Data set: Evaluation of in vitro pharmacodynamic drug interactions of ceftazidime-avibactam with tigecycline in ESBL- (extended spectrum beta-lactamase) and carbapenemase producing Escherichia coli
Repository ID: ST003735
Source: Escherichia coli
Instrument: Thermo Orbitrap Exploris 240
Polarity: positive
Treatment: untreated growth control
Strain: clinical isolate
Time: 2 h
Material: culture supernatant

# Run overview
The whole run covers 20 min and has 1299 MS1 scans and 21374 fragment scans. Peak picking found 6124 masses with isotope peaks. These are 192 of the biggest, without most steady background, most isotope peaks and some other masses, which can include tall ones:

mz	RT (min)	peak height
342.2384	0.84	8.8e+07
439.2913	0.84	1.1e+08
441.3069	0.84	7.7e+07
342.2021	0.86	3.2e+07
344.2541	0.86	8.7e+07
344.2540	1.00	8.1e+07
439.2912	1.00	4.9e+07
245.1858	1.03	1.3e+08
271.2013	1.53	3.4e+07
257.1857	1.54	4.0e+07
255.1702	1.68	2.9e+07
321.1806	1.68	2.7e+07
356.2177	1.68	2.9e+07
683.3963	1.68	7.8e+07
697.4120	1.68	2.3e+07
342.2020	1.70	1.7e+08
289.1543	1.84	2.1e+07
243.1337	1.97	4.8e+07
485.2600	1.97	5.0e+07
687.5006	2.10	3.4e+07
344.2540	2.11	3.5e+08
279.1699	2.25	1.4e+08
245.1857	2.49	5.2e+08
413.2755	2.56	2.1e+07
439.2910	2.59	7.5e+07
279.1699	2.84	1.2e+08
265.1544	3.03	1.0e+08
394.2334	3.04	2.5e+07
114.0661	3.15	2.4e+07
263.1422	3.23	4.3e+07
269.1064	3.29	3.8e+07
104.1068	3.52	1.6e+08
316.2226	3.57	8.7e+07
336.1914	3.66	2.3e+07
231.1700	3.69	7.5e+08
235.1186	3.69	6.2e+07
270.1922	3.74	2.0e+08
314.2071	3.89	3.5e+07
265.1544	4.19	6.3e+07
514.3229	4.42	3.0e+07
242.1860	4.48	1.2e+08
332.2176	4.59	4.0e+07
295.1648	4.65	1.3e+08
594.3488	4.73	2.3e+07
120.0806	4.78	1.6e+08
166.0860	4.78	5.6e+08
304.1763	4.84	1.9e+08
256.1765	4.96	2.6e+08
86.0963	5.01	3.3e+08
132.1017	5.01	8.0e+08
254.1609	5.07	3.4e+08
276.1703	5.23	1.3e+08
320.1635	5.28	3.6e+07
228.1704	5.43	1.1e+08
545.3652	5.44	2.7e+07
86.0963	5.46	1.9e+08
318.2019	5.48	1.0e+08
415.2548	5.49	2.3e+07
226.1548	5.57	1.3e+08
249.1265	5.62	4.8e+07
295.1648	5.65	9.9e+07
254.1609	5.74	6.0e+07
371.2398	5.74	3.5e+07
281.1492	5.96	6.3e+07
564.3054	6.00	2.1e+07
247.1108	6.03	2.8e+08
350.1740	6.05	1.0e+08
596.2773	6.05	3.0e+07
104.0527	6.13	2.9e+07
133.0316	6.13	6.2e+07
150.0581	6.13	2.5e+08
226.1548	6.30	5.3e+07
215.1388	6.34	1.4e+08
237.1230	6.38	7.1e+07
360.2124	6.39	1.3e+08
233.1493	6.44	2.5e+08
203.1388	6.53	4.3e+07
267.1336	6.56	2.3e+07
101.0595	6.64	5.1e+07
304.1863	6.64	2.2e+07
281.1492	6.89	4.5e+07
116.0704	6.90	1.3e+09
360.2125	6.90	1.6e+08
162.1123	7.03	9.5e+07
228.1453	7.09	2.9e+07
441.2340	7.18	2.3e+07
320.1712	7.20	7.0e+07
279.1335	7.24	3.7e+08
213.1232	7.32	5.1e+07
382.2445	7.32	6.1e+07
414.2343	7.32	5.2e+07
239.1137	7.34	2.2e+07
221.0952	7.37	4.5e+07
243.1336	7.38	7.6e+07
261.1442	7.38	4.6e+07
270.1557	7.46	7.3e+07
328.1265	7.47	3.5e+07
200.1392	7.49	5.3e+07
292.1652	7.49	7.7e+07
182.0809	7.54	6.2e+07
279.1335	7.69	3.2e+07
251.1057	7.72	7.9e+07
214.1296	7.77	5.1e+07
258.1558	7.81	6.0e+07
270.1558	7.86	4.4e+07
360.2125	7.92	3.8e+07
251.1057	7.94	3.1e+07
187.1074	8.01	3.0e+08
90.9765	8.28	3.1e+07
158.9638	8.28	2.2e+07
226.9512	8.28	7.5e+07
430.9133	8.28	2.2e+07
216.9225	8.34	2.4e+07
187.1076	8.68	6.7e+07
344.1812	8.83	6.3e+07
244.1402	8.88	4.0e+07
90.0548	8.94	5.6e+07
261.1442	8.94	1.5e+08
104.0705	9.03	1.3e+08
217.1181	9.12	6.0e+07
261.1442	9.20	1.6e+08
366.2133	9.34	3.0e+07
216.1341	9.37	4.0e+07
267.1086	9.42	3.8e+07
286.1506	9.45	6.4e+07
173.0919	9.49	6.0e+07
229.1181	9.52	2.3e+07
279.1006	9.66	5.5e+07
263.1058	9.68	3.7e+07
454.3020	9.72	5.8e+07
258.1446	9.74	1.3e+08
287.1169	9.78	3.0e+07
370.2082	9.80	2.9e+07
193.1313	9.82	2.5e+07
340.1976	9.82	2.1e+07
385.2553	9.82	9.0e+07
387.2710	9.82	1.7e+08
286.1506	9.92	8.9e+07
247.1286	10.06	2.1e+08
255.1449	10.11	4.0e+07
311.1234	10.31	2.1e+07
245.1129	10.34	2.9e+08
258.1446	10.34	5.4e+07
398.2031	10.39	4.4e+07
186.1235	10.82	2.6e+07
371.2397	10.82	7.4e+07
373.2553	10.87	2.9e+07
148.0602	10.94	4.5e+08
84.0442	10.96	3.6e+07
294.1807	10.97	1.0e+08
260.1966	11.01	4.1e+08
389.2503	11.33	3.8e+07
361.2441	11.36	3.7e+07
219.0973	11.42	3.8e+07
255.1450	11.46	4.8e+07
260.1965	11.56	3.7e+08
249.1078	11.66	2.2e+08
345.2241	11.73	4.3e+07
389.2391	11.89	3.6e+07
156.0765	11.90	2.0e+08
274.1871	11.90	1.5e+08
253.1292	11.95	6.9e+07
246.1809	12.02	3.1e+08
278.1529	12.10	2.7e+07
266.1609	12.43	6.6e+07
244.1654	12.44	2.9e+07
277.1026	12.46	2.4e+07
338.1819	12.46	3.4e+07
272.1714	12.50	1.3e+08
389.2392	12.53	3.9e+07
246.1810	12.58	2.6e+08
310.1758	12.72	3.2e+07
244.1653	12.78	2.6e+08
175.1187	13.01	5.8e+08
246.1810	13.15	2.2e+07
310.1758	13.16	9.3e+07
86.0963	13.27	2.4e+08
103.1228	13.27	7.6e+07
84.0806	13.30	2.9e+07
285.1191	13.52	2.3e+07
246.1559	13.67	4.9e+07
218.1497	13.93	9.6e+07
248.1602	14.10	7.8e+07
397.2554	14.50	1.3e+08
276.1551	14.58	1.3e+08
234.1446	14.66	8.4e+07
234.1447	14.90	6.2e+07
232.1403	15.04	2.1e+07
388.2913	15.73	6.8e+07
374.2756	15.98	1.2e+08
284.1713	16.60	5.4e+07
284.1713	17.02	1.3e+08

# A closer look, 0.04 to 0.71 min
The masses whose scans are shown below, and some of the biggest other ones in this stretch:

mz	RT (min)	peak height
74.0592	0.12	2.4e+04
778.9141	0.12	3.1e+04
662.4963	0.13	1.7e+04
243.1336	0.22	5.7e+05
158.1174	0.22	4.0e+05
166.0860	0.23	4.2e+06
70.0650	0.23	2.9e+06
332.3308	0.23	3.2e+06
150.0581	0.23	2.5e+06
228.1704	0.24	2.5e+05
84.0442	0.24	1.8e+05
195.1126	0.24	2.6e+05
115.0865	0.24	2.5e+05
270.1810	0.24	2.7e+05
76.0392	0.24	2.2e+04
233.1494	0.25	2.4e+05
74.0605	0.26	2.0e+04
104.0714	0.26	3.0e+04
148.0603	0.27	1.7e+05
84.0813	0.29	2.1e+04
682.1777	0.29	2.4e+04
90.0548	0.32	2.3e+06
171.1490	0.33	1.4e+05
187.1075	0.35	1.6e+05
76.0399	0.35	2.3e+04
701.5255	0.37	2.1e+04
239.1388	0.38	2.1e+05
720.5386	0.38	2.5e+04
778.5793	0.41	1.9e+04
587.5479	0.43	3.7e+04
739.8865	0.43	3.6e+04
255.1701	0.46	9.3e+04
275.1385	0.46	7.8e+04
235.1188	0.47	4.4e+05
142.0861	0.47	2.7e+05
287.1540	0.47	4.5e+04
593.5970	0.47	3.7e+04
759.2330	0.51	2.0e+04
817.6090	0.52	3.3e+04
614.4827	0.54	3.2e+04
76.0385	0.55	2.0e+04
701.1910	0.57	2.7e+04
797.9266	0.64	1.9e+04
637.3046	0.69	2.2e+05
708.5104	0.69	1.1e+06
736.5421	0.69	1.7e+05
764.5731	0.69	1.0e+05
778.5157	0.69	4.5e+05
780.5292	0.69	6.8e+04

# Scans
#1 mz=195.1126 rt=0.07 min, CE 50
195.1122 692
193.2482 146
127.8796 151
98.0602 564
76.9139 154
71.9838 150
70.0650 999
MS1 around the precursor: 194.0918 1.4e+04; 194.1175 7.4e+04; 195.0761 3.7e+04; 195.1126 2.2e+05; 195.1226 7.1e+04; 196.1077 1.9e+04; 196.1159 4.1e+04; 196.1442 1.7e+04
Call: Assigned product ions: 98.0602 C5H8NO+, 70.0650 C4H8N+. The ion is C10H15N2O2+.

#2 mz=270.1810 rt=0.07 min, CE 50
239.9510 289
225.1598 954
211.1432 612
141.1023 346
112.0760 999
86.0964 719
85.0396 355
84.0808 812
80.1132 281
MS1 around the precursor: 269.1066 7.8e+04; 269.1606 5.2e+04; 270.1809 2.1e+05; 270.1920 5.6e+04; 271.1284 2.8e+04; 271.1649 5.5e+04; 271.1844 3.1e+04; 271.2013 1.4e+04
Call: Assigned ions: 225.1598 C12H21N2O2+, 112.0760 C6H10NO+, 84.0808 C5H10N+. The ion is C13H24N3O3+. Class: Carboxylic acids and derivatives.

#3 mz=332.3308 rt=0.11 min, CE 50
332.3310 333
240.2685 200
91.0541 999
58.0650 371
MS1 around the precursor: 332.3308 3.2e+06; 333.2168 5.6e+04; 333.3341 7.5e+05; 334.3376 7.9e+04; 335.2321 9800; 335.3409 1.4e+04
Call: Fragment formulas: 240.2685 C16H34N+, 91.0541 C7H7+, 58.0650 C3H8N+. [M]+ of C23H42N: Benzyl-dimethyl-tetradecylammonium, CCCCCCCCCCCCCC[N+](C)(C)Cc1ccccc1, or an isomer much like it. Class: Benzene and substituted derivatives.

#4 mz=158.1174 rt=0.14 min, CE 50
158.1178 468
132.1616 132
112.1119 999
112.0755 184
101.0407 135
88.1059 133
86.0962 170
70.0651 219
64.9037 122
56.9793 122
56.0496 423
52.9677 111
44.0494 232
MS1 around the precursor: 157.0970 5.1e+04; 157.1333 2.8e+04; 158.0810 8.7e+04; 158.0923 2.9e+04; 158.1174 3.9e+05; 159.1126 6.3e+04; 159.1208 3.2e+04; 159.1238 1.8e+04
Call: Assigned ions: 112.1119 C7H14N+, 70.0651 C4H8N+, 56.0496 C3H6N+, 44.0494 C2H6N+. Likely formula C8H15NO2 ([M+H]+, ion C8H16NO2+). Class: Carboxylic acids and derivatives.
Candidates for C8H15NO2 [M+H]+, with the chance of each:
  2-(ethenylamino)-4-methylpentanoic acid, C=CNC(CC(C)C)C(=O)O 0.15
  2-methyl-4-(2-methylpropyl)-1,3-oxazolidin-5-one, CC(C)CC1NC(C)OC1=O 0.09
  2-(pentylideneamino)propanoic acid, CCCCC=NC(C)C(=O)O 0.06
  C=CNC(C(=O)O)C(C)CC (in silico) 0.05
  other 0.65

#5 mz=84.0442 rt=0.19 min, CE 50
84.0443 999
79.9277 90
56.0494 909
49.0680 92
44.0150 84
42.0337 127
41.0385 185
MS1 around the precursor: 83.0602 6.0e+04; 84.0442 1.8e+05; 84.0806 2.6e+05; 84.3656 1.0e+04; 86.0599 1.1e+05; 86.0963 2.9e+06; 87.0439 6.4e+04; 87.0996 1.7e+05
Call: Fragment formulas: 56.0494 C3H6N+, 42.0337 C2H4N+, 41.0385 C3H5+. The ion is C4H6NO+. Possibly formed in the source.

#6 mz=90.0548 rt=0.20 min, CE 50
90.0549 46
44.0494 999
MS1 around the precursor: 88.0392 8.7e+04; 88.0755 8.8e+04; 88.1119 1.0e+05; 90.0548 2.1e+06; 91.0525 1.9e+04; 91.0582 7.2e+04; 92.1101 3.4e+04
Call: Mass differences fit CH2O2 to 44.0494. Tentatively Alanine, CC(N)C(=O)O (C3H7NO2, [M+H]+). Class: Carboxylic acids and derivatives.
Candidates for C3H7NO2 [M+H]+, with the chance of each:
  Alanine, CC(N)C(=O)O 0.51
  Sarcosine, CNCC(=O)O 0.13
  other 0.36

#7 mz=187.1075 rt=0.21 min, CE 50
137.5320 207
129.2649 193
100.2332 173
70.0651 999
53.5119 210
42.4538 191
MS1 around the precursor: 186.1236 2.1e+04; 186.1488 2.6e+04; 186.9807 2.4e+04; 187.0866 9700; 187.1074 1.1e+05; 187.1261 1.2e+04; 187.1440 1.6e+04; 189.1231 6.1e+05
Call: Likely formula C8H14N2O3 ([M+H]+, ion C8H15N2O3+). This scan alone may not settle the call.

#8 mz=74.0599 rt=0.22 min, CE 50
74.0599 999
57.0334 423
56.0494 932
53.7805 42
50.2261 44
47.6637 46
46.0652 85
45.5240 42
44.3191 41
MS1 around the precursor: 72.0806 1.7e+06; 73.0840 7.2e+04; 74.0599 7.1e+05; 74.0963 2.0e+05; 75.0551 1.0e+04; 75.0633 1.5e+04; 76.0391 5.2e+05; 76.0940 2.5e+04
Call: Mass differences fit NH3 to 57.0334, H2O to 56.0494. Likely formula C3H7NO ([M+H]+, ion C3H8NO+).
Candidates for C3H7NO [M+H]+, with the chance of each:
  Aminoacetone, CC(=O)CN 0.39
  Propanamide, CCC(N)=O 0.09
  2-aminoprop-2-en-1-ol, C=C(N)CO 0.03
  other 0.49

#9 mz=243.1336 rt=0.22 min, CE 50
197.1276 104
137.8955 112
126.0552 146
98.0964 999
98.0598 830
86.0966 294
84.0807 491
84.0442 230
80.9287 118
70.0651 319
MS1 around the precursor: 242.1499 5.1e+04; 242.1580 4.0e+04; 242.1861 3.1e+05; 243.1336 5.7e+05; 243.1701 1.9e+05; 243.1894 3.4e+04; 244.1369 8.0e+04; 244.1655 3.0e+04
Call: Assigned ions: 98.0964 C6H12N+, 98.0598 C5H8NO+. The ion is C11H19N2O4+.

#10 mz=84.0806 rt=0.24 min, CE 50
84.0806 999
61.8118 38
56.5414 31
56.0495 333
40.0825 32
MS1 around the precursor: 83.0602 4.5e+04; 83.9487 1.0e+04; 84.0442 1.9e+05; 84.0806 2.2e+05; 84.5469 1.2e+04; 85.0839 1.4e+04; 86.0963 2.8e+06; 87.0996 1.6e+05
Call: Mass differences fit C2H4 to 56.0495. The ion is C5H10N+. This scan alone may not settle the call.
Candidates for C5H11NO [M+H-H2O]+, with the chance of each:
  Prolinol, OCC1CCCN1 0.16
  other 0.84

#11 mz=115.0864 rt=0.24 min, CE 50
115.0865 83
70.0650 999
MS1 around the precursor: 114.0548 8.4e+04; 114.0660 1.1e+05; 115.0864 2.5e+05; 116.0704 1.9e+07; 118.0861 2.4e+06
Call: Mass differences fit CH3NO to 70.0650. Likely formula C5H10N2O ([M+H]+, ion C5H11N2O+). Class: Carboxylic acids and derivatives. This scan alone may not settle the call.
Candidates for C5H10N2O [M+H]+, with the chance of each:
  prolinamide, NC(=O)C1CCCN1 0.29
  3-aminopiperidin-2-one, NC1CCCNC1=O 0.03
  other 0.68

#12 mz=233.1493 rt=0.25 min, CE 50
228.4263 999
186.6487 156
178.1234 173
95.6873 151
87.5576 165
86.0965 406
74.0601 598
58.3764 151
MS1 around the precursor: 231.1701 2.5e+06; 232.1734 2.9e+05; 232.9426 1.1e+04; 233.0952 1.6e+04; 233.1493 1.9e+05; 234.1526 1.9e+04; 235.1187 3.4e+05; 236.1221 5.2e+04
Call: Assigned ions: 86.0965 C5H12N+, 74.0601 C3H8NO+. Likely formula C10H20N2O4 ([M+H]+, ion C10H21N2O4+). Some main peaks are unassigned, so the spectrum may be mixed.

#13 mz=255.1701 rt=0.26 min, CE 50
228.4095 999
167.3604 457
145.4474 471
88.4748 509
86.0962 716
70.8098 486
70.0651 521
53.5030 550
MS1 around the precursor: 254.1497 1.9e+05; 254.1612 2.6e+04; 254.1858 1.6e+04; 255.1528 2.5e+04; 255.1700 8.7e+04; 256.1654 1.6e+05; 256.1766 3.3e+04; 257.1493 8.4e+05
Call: Assigned ions: 86.0962 C5H12N+, 70.0651 C4H8N+. Best ion formula, uncertain: C13H23N2O3+. Some main peaks are unassigned, so the spectrum may be mixed.

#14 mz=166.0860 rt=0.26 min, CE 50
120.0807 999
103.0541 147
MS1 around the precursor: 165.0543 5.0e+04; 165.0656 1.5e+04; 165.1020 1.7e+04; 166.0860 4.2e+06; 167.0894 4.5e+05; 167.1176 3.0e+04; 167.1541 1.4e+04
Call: Losses: CH2O2 (formic acid (or H2O + CO)) to 120.0807. Characteristic ions: 120.0807 phenylalanine immonium. Neutral formula C9H11NO2 ([M+H]+); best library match Phenylalanine, SMILES NC(Cc1ccccc1)C(=O)O. Compound class: Organic acids and derivatives > Carboxylic acids and derivatives.

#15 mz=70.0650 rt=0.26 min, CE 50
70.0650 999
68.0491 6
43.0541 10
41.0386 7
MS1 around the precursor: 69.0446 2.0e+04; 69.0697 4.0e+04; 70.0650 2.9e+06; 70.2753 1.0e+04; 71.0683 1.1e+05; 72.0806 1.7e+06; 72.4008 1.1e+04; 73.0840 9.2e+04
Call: Mass differences fit HCN to 43.0541. Peaks explained: 43.0541 C3H7+, 41.0386 C3H5+. The ion is C4H8N+.

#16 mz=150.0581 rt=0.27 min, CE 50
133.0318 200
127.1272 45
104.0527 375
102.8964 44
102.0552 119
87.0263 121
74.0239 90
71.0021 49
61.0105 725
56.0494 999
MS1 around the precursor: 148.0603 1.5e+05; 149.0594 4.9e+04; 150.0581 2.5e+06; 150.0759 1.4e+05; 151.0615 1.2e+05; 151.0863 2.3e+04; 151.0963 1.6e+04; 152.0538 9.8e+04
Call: Assigned product ions: 133.0318 C5H9O2S+, 104.0527 C4H10NS+, 61.0105 C2H5S+, 56.0494 C3H6N+. Methionine, C5H11NO2S, [M+H]+, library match (level 2). SMILES CSCCC(N)C(=O)O. Class: Carboxylic acids and derivatives.

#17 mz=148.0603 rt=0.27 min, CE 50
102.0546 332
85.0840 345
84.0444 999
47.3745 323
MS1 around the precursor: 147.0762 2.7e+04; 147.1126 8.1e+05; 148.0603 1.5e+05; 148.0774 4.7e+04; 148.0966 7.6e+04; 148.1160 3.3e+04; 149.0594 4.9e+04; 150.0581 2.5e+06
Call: Mass differences fit CH2O2 to 102.0546, CH2O2 + H2O to 84.0444. Assigned product ions: 102.0546 C4H8NO2+, 84.0444 C4H6NO+. Likely formula C5H9NO4 ([M+H]+, ion C5H10NO4+). Class: Carboxylic acids and derivatives. The spectrum may be mixed.
Candidates for C5H9NO4 [M+H]+, with the chance of each:
  glutamic acid, NC(CCC(=O)O)C(=O)O 0.43
  threo-beta-Methylaspartic acid, CC(C(=O)O)C(N)C(=O)O 0.09
  3-(Carboxymethylamino)propanoic acid, O=C(O)CCNCC(=O)O 0.06
  other 0.42

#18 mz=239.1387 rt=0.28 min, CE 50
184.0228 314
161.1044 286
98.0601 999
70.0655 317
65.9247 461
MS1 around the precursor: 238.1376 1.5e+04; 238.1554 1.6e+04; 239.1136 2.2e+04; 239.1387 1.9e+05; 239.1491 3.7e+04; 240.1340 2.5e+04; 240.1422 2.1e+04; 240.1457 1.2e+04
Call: Fragment formulas: 98.0601 C5H8NO+, 70.0655 C4H8N+. The ion is C12H19N2O3+.

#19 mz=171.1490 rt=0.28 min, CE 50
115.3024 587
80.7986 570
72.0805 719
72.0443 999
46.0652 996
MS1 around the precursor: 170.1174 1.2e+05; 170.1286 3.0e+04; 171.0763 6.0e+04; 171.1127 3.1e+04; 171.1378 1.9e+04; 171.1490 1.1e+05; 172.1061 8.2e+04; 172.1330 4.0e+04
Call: Assigned product ions: 72.0805 C4H10N+, 72.0443 C3H6NO+, 46.0652 C2H8N+. Likely formula C9H18N2O ([M+H]+, ion C9H19N2O+). The spectrum may be mixed.
Candidates for C9H18N2O [M+H]+, with the chance of each:
  CC(C)C(N)C(=O)N1CCCC1 0.10
  other 0.90

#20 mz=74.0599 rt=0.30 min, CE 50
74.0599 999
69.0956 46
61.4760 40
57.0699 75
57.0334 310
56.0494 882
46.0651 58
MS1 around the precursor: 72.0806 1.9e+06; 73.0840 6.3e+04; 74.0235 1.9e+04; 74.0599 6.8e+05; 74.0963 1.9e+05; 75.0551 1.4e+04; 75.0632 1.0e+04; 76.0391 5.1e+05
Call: Mass differences fit NH3 to 57.0334, H2O to 56.0494. Fragments: 57.0334 C3H5O+, 56.0494 C3H6N+, 46.0651 C2H8N+. Likely formula C3H7NO ([M+H]+, ion C3H8NO+).
Candidates for C3H7NO [M+H]+, with the chance of each:
  Aminoacetone, CC(=O)CN 0.32
  other 0.68

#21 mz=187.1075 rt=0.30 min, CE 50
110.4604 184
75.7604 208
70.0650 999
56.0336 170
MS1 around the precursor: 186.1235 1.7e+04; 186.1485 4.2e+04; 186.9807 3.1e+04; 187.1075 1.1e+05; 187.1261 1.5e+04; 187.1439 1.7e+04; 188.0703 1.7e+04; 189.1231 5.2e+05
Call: Likely formula C8H14N2O3 ([M+H]+, ion C8H15N2O3+). This scan alone may not settle the call.
Candidates for C8H14N2O3 [M+H]+, with the chance of each:
  Alanyl-proline, CC(N)C(=O)N1CCCC1C(=O)O 0.10
  Methyl prolylglycinate, COC(=O)CNC(=O)C1CCCN1 0.05
  other 0.85

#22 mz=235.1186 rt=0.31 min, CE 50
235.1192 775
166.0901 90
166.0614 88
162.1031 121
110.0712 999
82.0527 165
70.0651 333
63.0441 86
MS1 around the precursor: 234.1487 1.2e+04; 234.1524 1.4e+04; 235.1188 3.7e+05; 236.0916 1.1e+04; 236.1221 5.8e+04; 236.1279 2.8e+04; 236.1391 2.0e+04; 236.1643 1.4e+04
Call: Neutral formula C11H14N4O2 ([M+H]+); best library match Cyclo(his-pro), SMILES O=C1NC(Cc2cnc[nH]2)C(=O)N2CCCC12. No standard was run, so an isomer is possible. Belongs to Organic acids and derivatives / Carboxylic acids and derivatives.

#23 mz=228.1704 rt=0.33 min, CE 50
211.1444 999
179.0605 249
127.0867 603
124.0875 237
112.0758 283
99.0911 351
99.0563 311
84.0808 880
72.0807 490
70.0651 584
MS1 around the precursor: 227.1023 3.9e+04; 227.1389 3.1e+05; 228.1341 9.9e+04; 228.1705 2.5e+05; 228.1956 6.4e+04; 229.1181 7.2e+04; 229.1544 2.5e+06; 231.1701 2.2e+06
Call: Fragment formulas: 211.1444 C11H19N2O2+, 84.0808 C5H10N+. The ion is C11H22N3O2+.

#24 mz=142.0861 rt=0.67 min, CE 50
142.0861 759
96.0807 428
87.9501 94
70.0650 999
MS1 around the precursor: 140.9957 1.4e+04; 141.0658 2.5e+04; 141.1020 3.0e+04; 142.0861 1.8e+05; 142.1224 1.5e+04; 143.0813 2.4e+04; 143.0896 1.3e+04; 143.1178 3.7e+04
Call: Mass differences fit CH2O2 to 96.0807. Likely formula C7H11NO2 ([M+H]+, ion C7H12NO2+).

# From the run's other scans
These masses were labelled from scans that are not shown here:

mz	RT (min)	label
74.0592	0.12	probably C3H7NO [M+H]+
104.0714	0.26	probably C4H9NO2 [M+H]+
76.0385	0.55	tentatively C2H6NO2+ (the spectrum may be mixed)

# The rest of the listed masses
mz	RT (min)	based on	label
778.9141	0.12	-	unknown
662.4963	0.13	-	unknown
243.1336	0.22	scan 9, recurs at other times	C11H19N2O4+ (perhaps background, or a peak's tail)
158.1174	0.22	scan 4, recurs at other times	probably C8H15NO2 [M+H]+ (perhaps background, or a peak's tail)
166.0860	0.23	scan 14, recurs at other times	putatively Phenylalanine, C9H11NO2 [M+H]+ (perhaps background, or a peak's tail)
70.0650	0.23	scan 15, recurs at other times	C4H8N+ (perhaps background, or a peak's tail)
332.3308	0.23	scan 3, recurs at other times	Benzyl-dimethyl-tetradecylammonium or an isomer, C23H42N [M]+, usually a lab contaminant (perhaps background, or a peak's tail)
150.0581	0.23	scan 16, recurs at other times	putatively Methionine, C5H11NO2S [M+H]+ (perhaps background, or a peak's tail)
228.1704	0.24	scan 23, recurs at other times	C11H22N3O2+ (perhaps background, or a peak's tail)
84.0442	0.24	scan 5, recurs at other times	C4H6NO+ (perhaps background, or a peak's tail)
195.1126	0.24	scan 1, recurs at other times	C10H15N2O2+ (perhaps background, or a peak's tail)
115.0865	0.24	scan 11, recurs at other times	probably C5H10N2O [M+H]+ (perhaps background, or a peak's tail)
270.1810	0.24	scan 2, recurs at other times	C13H24N3O3+ (perhaps background, or a peak's tail)
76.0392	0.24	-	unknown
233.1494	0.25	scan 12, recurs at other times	probably C10H20N2O4 [M+H]+ (the spectrum may be mixed) (perhaps background, or a peak's tail)
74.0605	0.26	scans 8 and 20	probably C3H7NO [M+H]+
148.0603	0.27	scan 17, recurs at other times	probably C5H9NO4 [M+H]+ (the spectrum may be mixed) (perhaps background, or a peak's tail)
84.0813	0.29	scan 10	probably C5H10N+
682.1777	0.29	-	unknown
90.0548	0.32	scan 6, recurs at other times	tentatively Alanine, C3H7NO2 [M+H]+ (perhaps background, or a peak's tail)
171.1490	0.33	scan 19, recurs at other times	probably C9H18N2O [M+H]+ (the spectrum may be mixed) (perhaps background, or a peak's tail)
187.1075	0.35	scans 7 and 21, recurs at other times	probably C8H14N2O3 [M+H]+ (perhaps background, or a peak's tail)
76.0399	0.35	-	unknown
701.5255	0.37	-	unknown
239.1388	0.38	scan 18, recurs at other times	C12H19N2O3+ (perhaps background, or a peak's tail)
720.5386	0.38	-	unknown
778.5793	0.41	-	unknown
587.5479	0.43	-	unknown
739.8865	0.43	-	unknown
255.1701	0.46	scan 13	tentatively C13H23N2O3+ (the spectrum may be mixed)
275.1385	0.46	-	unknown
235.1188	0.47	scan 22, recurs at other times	putatively Cyclo(his-pro), C11H14N4O2 [M+H]+ (perhaps background, or a peak's tail)
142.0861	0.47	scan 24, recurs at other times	probably C7H11NO2 [M+H]+ (perhaps background, or a peak's tail)
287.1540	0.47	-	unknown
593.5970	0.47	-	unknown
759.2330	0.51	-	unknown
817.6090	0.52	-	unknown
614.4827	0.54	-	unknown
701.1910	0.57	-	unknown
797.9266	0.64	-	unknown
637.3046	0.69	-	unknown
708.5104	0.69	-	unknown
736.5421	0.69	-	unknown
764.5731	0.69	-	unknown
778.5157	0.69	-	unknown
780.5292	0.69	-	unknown